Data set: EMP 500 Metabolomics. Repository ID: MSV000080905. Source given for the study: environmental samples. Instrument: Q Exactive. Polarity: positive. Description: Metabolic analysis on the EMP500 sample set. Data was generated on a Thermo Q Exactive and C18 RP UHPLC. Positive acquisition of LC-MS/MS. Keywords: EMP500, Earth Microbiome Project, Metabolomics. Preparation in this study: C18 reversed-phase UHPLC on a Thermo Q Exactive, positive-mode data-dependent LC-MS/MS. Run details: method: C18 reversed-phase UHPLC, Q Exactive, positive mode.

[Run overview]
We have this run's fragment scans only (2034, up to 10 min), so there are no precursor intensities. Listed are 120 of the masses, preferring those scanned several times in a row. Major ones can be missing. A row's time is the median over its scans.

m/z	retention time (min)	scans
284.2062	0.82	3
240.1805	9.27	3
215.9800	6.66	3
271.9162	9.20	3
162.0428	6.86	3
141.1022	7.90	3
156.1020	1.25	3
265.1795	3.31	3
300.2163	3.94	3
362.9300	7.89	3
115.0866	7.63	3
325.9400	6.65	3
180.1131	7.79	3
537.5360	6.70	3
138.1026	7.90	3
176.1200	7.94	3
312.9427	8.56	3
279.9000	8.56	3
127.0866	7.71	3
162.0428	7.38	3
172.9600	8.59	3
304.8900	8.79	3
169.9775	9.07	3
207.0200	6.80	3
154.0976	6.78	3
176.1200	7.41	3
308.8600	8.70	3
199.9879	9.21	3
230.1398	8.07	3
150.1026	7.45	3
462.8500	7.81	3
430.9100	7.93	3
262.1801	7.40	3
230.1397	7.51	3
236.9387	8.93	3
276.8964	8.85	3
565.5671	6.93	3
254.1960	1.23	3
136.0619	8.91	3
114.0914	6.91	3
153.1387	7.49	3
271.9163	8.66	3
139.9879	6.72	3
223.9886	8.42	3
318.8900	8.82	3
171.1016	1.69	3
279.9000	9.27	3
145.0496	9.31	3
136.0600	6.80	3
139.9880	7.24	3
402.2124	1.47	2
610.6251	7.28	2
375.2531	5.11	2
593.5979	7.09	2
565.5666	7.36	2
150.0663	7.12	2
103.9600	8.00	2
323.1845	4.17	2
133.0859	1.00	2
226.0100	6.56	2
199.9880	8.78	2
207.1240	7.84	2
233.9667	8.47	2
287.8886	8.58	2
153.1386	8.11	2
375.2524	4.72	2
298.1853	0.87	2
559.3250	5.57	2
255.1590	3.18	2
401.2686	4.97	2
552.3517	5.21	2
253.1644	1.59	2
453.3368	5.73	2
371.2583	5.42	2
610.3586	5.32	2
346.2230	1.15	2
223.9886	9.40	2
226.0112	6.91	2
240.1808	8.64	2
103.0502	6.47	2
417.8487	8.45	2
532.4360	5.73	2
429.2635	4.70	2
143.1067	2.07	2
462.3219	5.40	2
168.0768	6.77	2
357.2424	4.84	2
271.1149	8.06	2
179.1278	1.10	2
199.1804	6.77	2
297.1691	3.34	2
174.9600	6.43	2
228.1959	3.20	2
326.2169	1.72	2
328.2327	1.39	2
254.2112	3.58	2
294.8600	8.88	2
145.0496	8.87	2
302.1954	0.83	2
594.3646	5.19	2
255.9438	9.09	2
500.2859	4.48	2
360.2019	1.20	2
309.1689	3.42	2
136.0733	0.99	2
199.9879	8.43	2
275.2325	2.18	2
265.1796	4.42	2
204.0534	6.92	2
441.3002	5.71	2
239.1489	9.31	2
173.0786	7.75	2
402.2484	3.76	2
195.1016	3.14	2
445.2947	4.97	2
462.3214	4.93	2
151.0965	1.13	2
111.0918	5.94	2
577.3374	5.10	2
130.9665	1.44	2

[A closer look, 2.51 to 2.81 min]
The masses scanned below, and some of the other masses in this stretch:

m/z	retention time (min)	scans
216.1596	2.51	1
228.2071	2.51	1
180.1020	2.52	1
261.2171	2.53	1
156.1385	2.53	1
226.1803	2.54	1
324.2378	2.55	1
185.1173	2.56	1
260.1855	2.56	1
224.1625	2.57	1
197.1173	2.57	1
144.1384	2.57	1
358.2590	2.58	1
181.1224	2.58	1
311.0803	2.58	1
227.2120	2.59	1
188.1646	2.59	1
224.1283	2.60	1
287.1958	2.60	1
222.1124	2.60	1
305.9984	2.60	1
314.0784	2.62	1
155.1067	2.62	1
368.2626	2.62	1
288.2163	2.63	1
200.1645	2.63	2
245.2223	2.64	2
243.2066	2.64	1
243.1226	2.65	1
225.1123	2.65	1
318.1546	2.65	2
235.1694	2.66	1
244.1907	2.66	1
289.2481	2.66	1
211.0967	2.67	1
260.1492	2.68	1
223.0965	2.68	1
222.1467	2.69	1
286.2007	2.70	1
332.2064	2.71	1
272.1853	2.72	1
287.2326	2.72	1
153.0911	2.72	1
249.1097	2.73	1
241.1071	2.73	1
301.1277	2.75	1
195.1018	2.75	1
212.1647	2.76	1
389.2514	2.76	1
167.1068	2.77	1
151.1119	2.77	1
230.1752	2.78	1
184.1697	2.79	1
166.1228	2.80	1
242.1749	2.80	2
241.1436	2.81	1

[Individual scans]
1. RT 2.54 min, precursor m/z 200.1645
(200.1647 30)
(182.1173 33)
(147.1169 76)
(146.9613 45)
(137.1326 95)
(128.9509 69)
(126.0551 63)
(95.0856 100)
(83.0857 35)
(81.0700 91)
Composition C11H22NO2+; not identified further. Estimated probability 0.96.

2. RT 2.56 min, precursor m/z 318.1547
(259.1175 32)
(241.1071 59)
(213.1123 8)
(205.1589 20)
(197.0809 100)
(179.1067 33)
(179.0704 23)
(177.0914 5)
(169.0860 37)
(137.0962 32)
Fragments: 241.1071 C12H17O5+, 197.0809 C10H13O4+. C14H24NO7+; most likely C14H20O7 as [M+NH4]+. No structure assigned. Estimated probability 0.99.

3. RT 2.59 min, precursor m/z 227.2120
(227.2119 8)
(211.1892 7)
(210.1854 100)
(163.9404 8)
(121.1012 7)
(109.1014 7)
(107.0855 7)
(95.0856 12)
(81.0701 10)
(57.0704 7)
Composition C13H27N2O+; not identified further. Estimated probability 0.95.

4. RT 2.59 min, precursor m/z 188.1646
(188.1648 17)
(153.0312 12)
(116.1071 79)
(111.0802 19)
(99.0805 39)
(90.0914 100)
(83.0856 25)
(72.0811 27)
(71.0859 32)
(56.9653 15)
Fragment formulas: 116.1071 C6H14NO+, 99.0805 C6H11O+, 90.0914 C4H12NO+. C10H22NO2+; most likely C10H21NO2 as [M+H]+. No structure assigned. Estimated probability 0.97.
Possible structures for C10H21NO2 [M+H]+ (probability):
- 0.18 N-(1-hydroxy-2-methylpropan-2-yl)hexanamide, CCCCCC(=O)NC(C)(C)CO
- 0.03 (2-amino-2-methylpropyl) hexanoate, CCCCCC(=O)OCC(C)(C)N
- 0.79 other

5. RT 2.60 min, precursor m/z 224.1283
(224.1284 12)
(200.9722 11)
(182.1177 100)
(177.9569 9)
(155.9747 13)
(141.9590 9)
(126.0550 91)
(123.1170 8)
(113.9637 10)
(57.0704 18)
Assigned ions: 182.1177 C10H16NO2+, 126.0550 C6H8NO2+, 57.0704 C4H9+. Composition C12H18NO3+; not identified further. Estimated probability 0.97.

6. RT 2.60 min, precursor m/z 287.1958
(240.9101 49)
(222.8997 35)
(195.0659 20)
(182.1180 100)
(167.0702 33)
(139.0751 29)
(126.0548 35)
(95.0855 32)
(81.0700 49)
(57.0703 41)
Best ion formula, uncertain: C14H27N2O4+. This scan alone may not settle the call. Estimated probability 0.72.

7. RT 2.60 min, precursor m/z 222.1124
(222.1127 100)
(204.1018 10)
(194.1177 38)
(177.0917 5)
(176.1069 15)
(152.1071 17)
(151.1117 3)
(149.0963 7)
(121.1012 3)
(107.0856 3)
Assigned ions: 194.1177 C11H16NO2+, 176.1069 C11H14NO+, 152.1071 C9H14NO+. C12H16NO3+; most likely C12H15NO3 as [M+H]+. No structure assigned. Estimated probability 0.95.
Possible structures for C12H15NO3 [M+H]+ (probability):
- 0.08 CC1CC2(C)CC(=O)C1C1C(=O)NC(=O)C12
- 0.06 CC12CN3CC(C)(C1=O)C(=O)C(C)(C3)C2=O
- 0.86 other

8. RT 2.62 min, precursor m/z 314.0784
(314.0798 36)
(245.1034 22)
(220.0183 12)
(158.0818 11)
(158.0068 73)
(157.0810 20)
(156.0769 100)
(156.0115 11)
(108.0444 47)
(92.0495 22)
Small ions: 158.0818 C7H12NO3+, 92.0495 C6H6N+.

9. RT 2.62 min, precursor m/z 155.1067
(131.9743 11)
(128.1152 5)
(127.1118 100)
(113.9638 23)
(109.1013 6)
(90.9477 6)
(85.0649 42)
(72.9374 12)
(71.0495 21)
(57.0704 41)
Fragment formulas: 127.1118 C8H15O+, 85.0649 C5H9O+, 71.0495 C4H7O+, 57.0704 C4H9+. Composition C9H15O2+; not identified further. May be an in-source fragment. Estimated probability 1.00.

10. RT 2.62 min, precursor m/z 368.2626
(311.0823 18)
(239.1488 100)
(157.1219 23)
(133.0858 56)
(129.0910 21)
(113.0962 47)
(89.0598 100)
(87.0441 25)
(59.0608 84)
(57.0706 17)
C17H38NO7+; most likely C17H34O7 as [M+NH4]+. No structure assigned. Estimated probability 0.96.

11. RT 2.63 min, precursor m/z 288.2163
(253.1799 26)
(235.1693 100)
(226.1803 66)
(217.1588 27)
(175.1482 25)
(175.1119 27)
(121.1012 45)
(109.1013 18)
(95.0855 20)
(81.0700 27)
Neutral losses: H2O + NH3 to 253.1799. Fragments: 235.1693 C15H23O2+, 226.1803 C13H24NO2+, 121.1012 C9H13+. Best ion formula, uncertain: C15H30NO4+. Estimated probability 0.86.

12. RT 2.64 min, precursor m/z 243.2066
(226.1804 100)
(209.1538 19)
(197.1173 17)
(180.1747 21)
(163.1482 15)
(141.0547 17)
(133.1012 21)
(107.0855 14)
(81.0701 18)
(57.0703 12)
Fragments: 226.1804 C13H24NO2+, 180.1747 C12H22N+, 133.1012 C10H13+, 81.0701 C6H9+. C13H27N2O2+; most likely C13H26N2O2 as [M+H]+. No structure assigned. Estimated probability 0.81.
Possible structures for C13H26N2O2 [M+H]+ (probability):
- 0.39 tridecanediamide, NC(=O)CCCCCCCCCCCC(N)=O
- 0.61 other

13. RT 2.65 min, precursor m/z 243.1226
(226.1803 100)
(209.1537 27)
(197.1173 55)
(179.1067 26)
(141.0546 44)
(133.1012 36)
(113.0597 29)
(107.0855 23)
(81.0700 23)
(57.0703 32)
Neutral losses: CH2O2 to 197.1173, CH2O2 + H2O to 179.1067, C6H10O5 to 81.0700. Assigned ions: 197.1173 C11H17O3+, 141.0546 C7H9O3+, 133.1012 C10H13+. C12H19O5+; most likely C12H18O5 as [M+H]+. No structure assigned. Estimated probability 0.84.

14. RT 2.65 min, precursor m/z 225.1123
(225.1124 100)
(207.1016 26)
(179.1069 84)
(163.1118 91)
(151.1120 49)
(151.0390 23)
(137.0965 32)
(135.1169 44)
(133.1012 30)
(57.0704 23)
Comes out with scan 13, and together they fit one molecule, C12H18O5, as [M+H]+ there and [M+H-H2O]+ here. So this ion is probably C12H17O4+.

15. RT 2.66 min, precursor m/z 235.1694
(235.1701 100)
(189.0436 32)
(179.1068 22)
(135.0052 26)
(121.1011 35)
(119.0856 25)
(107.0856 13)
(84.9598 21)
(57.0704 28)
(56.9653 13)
Fragments: 121.1011 C9H13+, 119.0856 C9H11+, 57.0704 C4H9+. Composition C15H23O2+; not identified further. Estimated probability 1.00.

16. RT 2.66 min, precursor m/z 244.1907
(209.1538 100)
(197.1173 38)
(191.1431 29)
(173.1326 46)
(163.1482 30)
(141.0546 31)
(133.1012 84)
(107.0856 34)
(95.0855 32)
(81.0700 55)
Composition C13H26NO3+; not identified further. Estimated probability 1.00.

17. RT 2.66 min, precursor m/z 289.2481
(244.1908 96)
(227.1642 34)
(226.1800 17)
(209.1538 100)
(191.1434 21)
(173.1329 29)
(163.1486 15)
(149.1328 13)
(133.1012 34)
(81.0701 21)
Neutral losses: C2H7N to 244.1908. Small ions: 81.0701 C6H9+. Formula candidates: C15H33N2O3+, score 0.08.

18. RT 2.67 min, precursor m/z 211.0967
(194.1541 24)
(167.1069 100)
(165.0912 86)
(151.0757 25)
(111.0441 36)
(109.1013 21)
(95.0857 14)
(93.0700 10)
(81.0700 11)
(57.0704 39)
Fragment formulas: 167.1069 C10H15O2+, 165.0912 C10H13O2+, 111.0441 C6H7O2+, 57.0704 C4H9+. C11H15O4+; most likely C11H14O4 as [M+H]+. No structure assigned. Estimated probability 0.94.

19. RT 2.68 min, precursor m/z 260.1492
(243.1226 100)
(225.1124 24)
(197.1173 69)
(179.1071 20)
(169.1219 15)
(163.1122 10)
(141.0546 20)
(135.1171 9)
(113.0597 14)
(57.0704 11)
Comes out with scan 13, and together they fit one molecule, C12H18O5, as [M+H]+ there and [M+NH4]+ here. So this ion is probably C12H22NO5+.

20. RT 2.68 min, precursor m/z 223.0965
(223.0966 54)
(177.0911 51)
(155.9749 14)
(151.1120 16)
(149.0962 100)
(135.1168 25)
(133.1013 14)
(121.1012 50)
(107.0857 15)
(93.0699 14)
C12H15O4+; most likely C12H14O4 as [M+H]+. No structure assigned. Estimated probability 0.91.

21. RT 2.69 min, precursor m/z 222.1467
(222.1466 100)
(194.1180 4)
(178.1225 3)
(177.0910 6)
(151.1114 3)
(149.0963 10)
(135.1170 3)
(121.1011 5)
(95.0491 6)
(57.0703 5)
Composition C11H21NNaO2+; not identified further. This ion alone may not settle the call. Estimated probability 0.93.

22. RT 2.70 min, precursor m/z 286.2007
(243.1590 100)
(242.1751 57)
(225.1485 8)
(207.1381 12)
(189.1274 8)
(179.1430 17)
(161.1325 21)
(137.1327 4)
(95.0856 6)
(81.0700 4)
Fragments: 243.1590 C13H23O4+, 242.1751 C13H24NO3+, 179.1430 C12H19O+, 161.1325 C12H17+. Best ion formula, uncertain: C15H28NO4+. Estimated probability 0.72.

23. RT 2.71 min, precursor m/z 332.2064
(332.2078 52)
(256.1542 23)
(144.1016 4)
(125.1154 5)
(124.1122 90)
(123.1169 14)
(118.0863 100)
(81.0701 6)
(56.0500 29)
Peaks explained: 256.1542 C13H22NO4+, 124.1122 C8H14N+, 118.0863 C5H12NO2+, 56.0500 C3H6N+. C16H30NO6+; most likely C16H29NO6 as [M+H]+. No structure assigned. Estimated probability 0.84.

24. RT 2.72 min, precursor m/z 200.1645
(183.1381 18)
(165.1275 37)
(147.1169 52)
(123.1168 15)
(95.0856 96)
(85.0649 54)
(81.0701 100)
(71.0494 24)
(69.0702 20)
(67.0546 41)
Composition C11H22NO2+; not identified further. Estimated probability 0.96.

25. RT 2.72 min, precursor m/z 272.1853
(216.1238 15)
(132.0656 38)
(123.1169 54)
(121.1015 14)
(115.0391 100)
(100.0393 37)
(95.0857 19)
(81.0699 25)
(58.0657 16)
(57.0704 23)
Assigned ions: 132.0656 C5H10NO3+, 123.1169 C9H15+, 115.0391 C5H7O3+. Composition C14H26NO4+; not identified further. Estimated probability 1.00.

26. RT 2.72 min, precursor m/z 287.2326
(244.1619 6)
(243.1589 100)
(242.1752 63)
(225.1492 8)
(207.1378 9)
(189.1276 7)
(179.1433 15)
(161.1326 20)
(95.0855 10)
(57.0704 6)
Neutral losses: C2H7N to 242.1752. Small ions: 95.0855 C7H11+, 57.0704 C4H9+.

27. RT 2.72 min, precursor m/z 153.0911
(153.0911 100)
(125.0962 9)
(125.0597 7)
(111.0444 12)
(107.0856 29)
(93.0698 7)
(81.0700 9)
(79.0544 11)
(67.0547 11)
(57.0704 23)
Composition C9H13O2+; not identified further. Estimated probability 0.99.

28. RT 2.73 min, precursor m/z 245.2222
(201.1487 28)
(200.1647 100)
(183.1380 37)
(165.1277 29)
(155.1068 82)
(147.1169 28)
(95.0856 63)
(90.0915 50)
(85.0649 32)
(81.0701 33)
Neutral losses: C2H7N to 200.1647. Best ion formula, uncertain: C13H29N2O2+. This ion alone may not settle the call. Estimated probability 0.86.

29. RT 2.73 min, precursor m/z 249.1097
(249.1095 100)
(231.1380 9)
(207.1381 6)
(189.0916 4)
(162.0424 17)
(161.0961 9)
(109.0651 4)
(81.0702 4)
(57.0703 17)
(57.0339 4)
Best ion formula, uncertain: C12H18NaO4+. Estimated probability 0.66.
Possible structures for C12H18O4 [M+Na]+ (probability):
- 0.26 Dibutyl squarate, CCCCOc1c(OCCCC)c(=O)c1=O
- 0.74 other

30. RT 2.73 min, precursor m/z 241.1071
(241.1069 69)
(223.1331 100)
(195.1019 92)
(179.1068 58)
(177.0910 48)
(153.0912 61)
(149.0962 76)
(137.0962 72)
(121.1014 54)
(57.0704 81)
Neutral losses: CH2O2 to 195.1019, CH2O2 + H2O to 177.0910. C12H17O5+; most likely C12H16O5 as [M+H]+. No structure assigned. Estimated probability 0.85.
Possible structures for C12H16O5 [M+H]+ (probability):
- 0.12 CMPF, CCCc1oc(CCC(=O)O)c(C(=O)O)c1C
- 0.88 other

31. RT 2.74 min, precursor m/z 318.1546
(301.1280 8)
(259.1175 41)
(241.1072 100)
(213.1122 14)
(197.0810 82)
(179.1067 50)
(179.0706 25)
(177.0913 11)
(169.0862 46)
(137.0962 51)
C14H24NO7+; most likely C14H20O7 as [M+NH4]+. No structure assigned. Estimated probability 1.00.

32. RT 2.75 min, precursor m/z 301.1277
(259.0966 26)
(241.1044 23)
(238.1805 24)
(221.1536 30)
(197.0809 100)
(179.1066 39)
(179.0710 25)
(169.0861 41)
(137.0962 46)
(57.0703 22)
Neutral losses: C5H8O4 to 169.0861. C14H21O7+; most likely C14H20O7 as [M+H]+. No structure assigned. Estimated probability 0.86.

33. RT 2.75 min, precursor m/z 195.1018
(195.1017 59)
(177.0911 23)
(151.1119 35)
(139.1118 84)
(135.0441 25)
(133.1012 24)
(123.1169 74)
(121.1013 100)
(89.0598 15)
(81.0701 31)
Assigned ions: 139.1118 C9H15O+, 121.1013 C9H13+. Composition C11H15O3+; not identified further. Estimated probability 1.00.

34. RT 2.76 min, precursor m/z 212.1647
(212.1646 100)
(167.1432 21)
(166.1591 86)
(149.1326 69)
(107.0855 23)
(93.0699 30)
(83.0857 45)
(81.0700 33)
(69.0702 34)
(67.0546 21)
Peaks explained: 166.1591 C11H20N+, 149.1326 C11H17+, 83.0857 C6H11+, 69.0702 C5H9+. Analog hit: Dodecanedioic acid | O=C(O)CCCCCCCCCCC(=O)O | [M+H-H2O]+ | delta -0.9840 | +HN -O. (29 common, 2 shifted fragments) That gives C12H22NO2+. Probably O replaced by NH (such as acid to amide); the site is not known. The scaffold is a hypothesis.

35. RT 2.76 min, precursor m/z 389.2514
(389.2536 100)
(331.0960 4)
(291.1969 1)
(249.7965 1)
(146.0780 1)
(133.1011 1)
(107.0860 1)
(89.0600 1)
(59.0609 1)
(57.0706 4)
Small ions: 133.1011 C10H13+, 107.0860 C8H11+, 89.0600 C4H9O2+, 59.0609 C2H7N2+, 57.0706 C4H9+. Often a marker: 89.0600 (polyethylene glycol unit); isomers are possible.

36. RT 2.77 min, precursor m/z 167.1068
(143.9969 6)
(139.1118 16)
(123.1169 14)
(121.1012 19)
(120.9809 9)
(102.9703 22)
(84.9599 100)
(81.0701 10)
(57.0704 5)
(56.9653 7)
Neutral losses: CO to 139.1118, CO2 to 123.1169, CH2O2 to 121.1012. Fragments: 139.1118 C9H15O+, 123.1169 C9H15+, 121.1012 C9H13+, 81.0701 C6H9+. Composition C10H15O2+; not identified further. Much of the strong signal is not assigned to this ion.

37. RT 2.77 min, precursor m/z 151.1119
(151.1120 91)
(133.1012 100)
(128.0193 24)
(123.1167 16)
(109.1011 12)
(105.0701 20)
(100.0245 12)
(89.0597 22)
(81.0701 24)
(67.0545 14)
Composition C10H15O+; not identified further. Estimated probability 1.00.

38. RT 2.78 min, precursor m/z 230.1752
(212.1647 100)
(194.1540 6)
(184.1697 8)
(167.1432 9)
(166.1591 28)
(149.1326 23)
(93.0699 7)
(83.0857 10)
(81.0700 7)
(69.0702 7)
Fragments: 212.1647 C12H22NO2+, 184.1697 C11H22NO+, 167.1432 C11H19O+, 166.1591 C11H20N+, 149.1326 C11H17+, 83.0857 C6H11+. C12H24NO3+; most likely C12H23NO3 as [M+H]+. No structure assigned. Estimated probability 0.98.
Possible structures for C12H23NO3 [M+H]+ (probability):
- 0.21 12-amino-12-oxododecanoic acid, NC(=O)CCCCCCCCCCC(=O)O (in silico)
- 0.79 other

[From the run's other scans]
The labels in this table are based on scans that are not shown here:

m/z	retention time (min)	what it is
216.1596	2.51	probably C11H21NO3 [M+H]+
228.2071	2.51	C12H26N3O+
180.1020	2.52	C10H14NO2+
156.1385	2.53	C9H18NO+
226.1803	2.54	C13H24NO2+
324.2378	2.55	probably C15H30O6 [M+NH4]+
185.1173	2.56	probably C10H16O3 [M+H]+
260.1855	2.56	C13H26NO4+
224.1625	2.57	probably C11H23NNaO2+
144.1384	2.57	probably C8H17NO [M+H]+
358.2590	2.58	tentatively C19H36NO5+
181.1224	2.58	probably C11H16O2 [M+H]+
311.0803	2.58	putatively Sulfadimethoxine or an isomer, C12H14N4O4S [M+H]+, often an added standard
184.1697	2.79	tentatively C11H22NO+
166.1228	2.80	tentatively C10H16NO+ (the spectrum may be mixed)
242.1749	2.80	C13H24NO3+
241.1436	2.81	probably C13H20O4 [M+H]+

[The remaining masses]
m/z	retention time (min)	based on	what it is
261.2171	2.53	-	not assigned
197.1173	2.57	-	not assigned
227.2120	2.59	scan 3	C13H27N2O+
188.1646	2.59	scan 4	probably C10H21NO2 [M+H]+
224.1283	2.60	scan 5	C12H18NO3+
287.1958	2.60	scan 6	tentatively C14H27N2O4+
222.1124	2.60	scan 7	probably C12H15NO3 [M+H]+
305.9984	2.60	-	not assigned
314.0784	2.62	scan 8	not assigned
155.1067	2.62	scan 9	C9H15O2+
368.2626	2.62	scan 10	probably C17H34O7 [M+NH4]+
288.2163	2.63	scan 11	tentatively C15H30NO4+
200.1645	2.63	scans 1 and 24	C11H22NO2+
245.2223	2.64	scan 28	tentatively C13H29N2O2+
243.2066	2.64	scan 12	probably C13H26N2O2 [M+H]+
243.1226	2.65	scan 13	probably C12H18O5 [M+H]+
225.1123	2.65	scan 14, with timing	probably [M+H-H2O]+ of the molecule that gives 243.1226 (C12H18O5)
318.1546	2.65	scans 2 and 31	probably C14H20O7 [M+NH4]+
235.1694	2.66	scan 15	C15H23O2+
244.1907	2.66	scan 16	C13H26NO3+
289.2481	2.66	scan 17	not assigned
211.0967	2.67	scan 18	probably C11H14O4 [M+H]+
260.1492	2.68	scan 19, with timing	probably [M+NH4]+ of the molecule that gives 243.1226 (C12H18O5)
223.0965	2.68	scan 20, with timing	probably [M+H-H2O]+ of the molecule that gives 241.1071 (C12H16O5)
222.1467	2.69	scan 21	probably C11H21NNaO2+
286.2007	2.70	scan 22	tentatively C15H28NO4+
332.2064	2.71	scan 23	probably C16H29NO6 [M+H]+
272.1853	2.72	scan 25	C14H26NO4+
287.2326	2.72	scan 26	not assigned
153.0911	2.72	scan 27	C9H13O2+
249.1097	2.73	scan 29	tentatively C12H18NaO4+
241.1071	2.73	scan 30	probably C12H16O5 [M+H]+
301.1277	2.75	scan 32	probably C14H20O7 [M+H]+
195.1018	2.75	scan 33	C11H15O3+
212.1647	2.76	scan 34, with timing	probably [M+H-H2O]+ of the molecule that gives 230.1752 (C12H23NO3)
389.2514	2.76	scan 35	not assigned
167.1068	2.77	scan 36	probably C10H15O2+ (the spectrum may be mixed)
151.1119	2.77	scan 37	C10H15O+
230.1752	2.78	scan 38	probably C12H23NO3 [M+H]+

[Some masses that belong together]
- At 2.65 min, 3 masses probably come from one molecule, C12H18O5: 243.1226 [M+H]+, 260.1492 [M+NH4]+ and 225.1123 [M+H-H2O]+.
- At 2.73 min, 2 masses probably come from one molecule, C12H16O5: 241.1071 [M+H]+ and 223.0965 [M+H-H2O]+.
- At 2.78 min, 2 masses probably come from one molecule, C12H23NO3: 230.1752 [M+H]+ and 212.1647 [M+H-H2O]+.